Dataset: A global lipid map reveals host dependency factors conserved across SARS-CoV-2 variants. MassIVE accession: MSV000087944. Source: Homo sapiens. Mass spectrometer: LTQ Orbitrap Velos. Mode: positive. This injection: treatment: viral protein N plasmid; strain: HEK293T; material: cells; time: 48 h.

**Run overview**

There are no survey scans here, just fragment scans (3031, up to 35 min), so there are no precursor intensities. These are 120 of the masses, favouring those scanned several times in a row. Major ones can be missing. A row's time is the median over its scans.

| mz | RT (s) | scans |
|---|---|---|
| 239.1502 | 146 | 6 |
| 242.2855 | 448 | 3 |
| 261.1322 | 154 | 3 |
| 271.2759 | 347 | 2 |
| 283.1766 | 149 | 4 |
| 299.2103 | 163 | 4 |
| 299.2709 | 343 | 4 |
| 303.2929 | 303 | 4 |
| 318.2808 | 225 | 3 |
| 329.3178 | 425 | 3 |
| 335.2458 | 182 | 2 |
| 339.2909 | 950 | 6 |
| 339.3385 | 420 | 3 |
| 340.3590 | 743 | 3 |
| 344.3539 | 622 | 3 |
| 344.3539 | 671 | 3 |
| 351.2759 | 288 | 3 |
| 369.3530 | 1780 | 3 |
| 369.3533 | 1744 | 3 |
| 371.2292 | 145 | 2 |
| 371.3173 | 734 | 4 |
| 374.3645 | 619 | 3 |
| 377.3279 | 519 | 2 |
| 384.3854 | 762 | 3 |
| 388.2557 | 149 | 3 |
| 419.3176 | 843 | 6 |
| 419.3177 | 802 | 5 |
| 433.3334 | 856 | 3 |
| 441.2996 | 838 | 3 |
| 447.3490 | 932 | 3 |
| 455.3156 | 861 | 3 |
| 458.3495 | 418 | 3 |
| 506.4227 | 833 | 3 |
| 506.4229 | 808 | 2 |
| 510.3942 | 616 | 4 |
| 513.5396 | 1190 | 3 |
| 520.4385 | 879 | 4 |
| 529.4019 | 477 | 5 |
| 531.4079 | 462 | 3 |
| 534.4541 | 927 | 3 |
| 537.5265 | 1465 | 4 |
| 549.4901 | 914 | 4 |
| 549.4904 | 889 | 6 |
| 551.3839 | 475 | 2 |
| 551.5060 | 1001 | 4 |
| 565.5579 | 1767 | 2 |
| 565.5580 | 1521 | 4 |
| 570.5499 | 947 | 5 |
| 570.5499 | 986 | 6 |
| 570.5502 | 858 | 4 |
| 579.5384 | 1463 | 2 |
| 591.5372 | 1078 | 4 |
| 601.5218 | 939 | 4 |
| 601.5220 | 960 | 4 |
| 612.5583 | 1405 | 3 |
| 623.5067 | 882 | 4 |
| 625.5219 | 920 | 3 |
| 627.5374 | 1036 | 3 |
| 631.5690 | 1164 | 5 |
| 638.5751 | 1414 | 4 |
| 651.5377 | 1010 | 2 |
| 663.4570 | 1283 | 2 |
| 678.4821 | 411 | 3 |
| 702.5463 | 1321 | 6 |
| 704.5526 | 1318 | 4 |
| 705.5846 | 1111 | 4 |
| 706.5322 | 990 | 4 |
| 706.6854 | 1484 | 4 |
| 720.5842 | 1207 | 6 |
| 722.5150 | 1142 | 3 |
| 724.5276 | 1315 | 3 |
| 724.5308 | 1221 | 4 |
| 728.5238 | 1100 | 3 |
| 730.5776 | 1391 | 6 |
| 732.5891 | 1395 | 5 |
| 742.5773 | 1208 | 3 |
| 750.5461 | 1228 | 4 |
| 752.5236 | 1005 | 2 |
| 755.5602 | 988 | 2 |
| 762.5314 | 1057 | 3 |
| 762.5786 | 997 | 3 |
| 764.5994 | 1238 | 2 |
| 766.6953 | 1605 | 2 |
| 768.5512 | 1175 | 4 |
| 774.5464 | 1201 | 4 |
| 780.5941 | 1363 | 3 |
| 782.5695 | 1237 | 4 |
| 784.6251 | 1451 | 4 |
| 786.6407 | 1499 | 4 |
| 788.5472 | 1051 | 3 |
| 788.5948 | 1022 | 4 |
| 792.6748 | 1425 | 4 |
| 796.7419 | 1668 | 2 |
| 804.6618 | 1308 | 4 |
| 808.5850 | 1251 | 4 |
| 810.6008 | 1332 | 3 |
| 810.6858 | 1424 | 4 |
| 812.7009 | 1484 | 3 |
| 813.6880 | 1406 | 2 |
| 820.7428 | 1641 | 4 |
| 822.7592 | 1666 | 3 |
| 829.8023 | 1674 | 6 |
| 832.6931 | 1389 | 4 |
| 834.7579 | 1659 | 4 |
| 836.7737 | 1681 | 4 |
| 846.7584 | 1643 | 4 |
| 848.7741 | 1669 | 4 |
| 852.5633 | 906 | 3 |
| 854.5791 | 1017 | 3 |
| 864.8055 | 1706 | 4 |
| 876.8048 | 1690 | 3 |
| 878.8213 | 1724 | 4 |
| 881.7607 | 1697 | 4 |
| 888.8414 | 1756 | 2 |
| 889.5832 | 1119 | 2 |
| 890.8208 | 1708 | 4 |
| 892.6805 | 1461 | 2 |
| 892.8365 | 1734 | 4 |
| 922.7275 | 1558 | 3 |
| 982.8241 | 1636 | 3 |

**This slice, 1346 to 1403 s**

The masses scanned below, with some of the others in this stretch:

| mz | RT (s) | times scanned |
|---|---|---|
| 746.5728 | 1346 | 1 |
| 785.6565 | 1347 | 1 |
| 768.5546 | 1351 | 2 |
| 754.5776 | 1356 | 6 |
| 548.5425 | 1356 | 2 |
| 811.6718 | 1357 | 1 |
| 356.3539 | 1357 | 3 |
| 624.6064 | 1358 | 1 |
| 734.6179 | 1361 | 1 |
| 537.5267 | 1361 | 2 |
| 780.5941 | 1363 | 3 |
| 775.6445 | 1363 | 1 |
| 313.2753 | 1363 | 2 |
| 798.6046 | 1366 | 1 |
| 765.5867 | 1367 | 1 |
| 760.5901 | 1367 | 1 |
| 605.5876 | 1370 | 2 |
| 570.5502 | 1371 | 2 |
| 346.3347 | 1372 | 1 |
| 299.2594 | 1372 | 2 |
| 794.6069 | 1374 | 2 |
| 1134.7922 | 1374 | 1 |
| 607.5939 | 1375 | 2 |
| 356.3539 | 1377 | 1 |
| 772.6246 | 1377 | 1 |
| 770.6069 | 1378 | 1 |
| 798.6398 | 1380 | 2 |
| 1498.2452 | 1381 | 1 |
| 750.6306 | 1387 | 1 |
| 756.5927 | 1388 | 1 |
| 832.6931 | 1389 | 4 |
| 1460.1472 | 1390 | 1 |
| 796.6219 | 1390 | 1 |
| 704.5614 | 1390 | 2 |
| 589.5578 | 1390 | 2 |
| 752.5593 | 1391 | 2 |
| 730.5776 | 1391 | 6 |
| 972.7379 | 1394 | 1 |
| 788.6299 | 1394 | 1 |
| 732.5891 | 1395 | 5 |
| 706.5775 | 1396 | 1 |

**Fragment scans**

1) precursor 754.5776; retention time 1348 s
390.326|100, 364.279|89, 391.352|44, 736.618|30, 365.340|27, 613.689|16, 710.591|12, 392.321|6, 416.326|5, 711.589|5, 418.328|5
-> Ion formula probably C43H81NO7P+. A better scan would help confirm this.

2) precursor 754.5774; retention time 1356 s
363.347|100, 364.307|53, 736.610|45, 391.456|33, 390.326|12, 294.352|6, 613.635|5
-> Ion formula probably C43H81NO7P+. A better scan would help confirm this.

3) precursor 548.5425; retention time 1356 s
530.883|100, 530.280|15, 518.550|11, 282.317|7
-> The ion is C36H70NO2+. A better scan would help confirm this. Much of the strong signal is not assigned to this ion.

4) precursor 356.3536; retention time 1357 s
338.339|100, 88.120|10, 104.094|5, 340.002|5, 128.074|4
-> Ion formula probably C22H46NO2+.

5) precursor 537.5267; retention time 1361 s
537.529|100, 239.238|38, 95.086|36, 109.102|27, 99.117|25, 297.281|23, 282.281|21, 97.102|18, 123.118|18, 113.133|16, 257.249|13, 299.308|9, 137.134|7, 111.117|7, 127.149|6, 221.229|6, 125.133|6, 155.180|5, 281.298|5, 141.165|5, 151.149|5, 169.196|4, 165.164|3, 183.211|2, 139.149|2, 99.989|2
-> Tentative formulas, best first: C35H69O3+, score 0.85. The first would be C35H68O3 as [M+H]+. Under C35H69O3+: peaks explained: 297.281 C19H37O2+, 257.249 C16H33O2+, 239.238 C16H31O+, 183.211 C13H27+, 169.196 C12H25+, 165.164 C12H21+, 155.180 C11H23+, 151.149 C11H19+, 141.165 C10H21+, 139.149 C10H19+, 137.134 C10H17+, 127.149 C9H19+, 125.133 C9H17+, 123.118 C9H15+, 113.133 C8H17+, 111.117 C8H15+, 109.102 C8H13+, 99.117 C7H15+, 97.102 C7H13+, 95.086 C7H11+.

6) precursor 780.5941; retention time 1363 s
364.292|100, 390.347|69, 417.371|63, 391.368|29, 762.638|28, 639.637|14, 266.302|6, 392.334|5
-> Ion formula probably C45H83NO7P+. A better scan would help confirm this.

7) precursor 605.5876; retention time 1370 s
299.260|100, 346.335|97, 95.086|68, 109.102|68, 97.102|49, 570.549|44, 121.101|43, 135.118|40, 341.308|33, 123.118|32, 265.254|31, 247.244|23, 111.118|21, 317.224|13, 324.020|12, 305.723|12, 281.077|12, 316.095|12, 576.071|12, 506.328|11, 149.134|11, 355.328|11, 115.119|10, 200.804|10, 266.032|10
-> Reads as inorganic or metal-containing ion. A better scan would help confirm this.

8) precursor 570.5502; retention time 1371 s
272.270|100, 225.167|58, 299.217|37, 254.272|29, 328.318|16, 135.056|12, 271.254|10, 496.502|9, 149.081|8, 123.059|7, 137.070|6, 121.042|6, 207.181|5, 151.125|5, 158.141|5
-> Ion formula probably C35H72NO4+. A better scan would help confirm this. Much of the strong signal is not assigned to this ion.

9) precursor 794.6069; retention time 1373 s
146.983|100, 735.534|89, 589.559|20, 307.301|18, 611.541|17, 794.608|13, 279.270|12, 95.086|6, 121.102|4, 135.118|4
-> A weak lead: PC O-36:2, C44H86NO7P, [M+Na]+.
Peak formulas, by exact mass: 95.086 C7H11+; 121.102 C9H13+; 135.118 C10H15+; 146.983 C2H5NaO4P+; 279.270 C19H35O+; 307.301 C21H39O+; 589.559 C39H73O3+; 735.534 C41H77NaO7P+ loss of C3H9N; 794.608 C44H86NNaO7P+ precursor

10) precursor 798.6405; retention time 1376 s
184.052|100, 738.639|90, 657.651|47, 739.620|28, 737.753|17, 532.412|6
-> The ion is C46H89NO7P+. A better scan would help confirm this.

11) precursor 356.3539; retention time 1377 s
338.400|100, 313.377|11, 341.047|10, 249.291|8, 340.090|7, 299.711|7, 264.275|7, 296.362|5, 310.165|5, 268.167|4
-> The ion is C22H46NO2+. Much of the strong signal is not assigned to this ion.

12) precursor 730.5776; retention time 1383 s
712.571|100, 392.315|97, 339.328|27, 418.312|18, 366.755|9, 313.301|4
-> The ion is C41H81NO7P+.

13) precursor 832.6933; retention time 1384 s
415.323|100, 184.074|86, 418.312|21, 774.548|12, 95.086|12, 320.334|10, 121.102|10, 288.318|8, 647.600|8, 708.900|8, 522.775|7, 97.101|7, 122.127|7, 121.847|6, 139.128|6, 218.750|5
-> Fragments with one fitting formula: 121.102 C9H13+, 97.101 C7H13+, 95.086 C7H11+.

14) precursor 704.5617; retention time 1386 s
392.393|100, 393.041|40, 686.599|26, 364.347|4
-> Ion formula probably C39H79NO7P+. A better scan would help confirm this.

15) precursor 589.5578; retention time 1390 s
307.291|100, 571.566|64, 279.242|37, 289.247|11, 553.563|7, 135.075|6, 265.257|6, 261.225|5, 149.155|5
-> Ion formula probably C39H73O3+. A better scan would help confirm this. Much of the strong signal is not assigned to this ion.

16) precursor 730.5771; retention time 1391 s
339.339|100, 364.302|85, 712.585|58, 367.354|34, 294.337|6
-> The ion is C41H81NO7P+. A better scan would help confirm this. Much of the strong signal is not assigned to this ion.

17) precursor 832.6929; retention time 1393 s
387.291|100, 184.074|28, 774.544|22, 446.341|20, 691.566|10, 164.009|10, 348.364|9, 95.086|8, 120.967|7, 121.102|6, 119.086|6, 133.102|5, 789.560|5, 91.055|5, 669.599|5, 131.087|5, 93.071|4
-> Fragments with one fitting formula: 133.102 C10H13+, 121.102 C9H13+, 119.086 C9H11+, 95.086 C7H11+.

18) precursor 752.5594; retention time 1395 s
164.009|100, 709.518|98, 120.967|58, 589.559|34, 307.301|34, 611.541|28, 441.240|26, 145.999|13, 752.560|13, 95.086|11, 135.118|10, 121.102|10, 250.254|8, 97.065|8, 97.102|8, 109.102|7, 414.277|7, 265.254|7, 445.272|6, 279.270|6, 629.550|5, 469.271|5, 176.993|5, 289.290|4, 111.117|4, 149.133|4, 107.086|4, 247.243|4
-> Likely formula C41H80NO7P ([M+Na]+, ion C41H80NNaO7P+). A better scan would help confirm this.
Peak formulas, by exact mass: 95.086 C7H11+; 97.065 C6H9O+; 97.102 C7H13+; 107.086 C8H11+; 109.102 C8H13+; 111.117 C8H15+; 121.102 C9H13+; 135.118 C10H15+; 145.999 C2H6NNaO3P+; 149.133 C11H17+; 164.009 C2H8NNaO4P+; 176.993 C3H7NaO5P+; 247.243 C18H31+; 250.254 C17H32N+; 265.254 C18H33O+; 279.270 C19H35O+; 289.290 C21H37+; 307.301 C21H39O+; 414.277 C20H42NNaO4P+; 441.240 C21H39NaO6P+; 445.272 C21H43NaO6P+; 469.271 C23H43NaO6P+; 589.559 C39H73O3+; 611.541 C39H72NaO3+; 629.550 C39H74NaO4+; 709.518 C39H75NaO7P+ loss of C2H5N; 752.560 C41H80NNaO7P+ precursor

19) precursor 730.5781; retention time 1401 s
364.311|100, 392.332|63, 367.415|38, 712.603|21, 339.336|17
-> Comes out with scan 18, and together they fit one molecule, C41H80NO7P, as [M+Na]+ there and [M+H]+ here. The ion is then C41H81NO7P+.
Peak formulas, by exact mass: 392.332 C28H42N+

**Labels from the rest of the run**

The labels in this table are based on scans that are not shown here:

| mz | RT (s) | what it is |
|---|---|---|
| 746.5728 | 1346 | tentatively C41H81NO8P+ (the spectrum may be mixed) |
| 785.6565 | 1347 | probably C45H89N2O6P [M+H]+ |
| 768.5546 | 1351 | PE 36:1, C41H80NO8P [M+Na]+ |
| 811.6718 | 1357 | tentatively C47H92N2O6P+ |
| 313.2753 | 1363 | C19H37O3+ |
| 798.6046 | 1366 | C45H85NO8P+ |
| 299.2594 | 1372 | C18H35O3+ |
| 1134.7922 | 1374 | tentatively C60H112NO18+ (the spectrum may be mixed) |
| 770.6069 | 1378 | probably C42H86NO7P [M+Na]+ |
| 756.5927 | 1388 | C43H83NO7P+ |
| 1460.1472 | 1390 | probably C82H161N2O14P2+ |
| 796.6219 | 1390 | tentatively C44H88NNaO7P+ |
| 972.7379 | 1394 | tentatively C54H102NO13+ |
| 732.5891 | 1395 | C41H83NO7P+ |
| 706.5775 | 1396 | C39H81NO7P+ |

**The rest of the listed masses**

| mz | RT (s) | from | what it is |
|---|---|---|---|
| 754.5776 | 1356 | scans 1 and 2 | tentatively C43H81NO7P+ |
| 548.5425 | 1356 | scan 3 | probably C36H70NO2+ (the spectrum may be mixed) |
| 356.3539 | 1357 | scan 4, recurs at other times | tentatively C22H46NO2+ (perhaps background, or a peak's tail) |
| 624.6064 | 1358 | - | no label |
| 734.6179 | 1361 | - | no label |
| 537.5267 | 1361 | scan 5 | no label |
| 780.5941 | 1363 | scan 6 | tentatively C45H83NO7P+ |
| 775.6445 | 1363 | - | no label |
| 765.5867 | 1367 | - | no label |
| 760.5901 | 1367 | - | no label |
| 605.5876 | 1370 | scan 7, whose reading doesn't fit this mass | no label |
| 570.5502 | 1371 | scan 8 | tentatively C35H72NO4+ (the spectrum may be mixed) |
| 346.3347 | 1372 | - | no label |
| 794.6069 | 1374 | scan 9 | tentatively PC O-36:2, C44H86NO7P [M+Na]+ |
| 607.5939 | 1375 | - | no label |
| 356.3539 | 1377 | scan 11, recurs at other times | probably C22H46NO2+ (the spectrum may be mixed) (perhaps background, or a peak's tail) |
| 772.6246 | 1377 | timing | probably [M+H]+ of the molecule that gives 794.6069 (tentatively PC O-36:2) |
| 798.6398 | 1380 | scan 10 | probably C46H89NO7P+ |
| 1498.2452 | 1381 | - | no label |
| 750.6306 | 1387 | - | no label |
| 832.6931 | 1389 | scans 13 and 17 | no label |
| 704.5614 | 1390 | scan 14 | tentatively C39H79NO7P+ |
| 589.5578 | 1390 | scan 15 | tentatively C39H73O3+ (the spectrum may be mixed) |
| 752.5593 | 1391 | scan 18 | probably C41H80NO7P [M+Na]+ |
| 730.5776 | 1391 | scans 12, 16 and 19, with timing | probably [M+H]+ of the molecule that gives 752.5593 (C41H80NO7P) |
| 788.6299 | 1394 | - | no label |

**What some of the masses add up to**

- At 1374 s, 2 masses probably come from one molecule, tentatively PC O-36:2 (C44H86NO7P): 794.6069 [M+Na]+ and 772.6246 [M+H]+.
- At 1391 s, 2 masses probably come from one molecule, C41H80NO7P: 752.5593 [M+Na]+ and 730.5776 [M+H]+.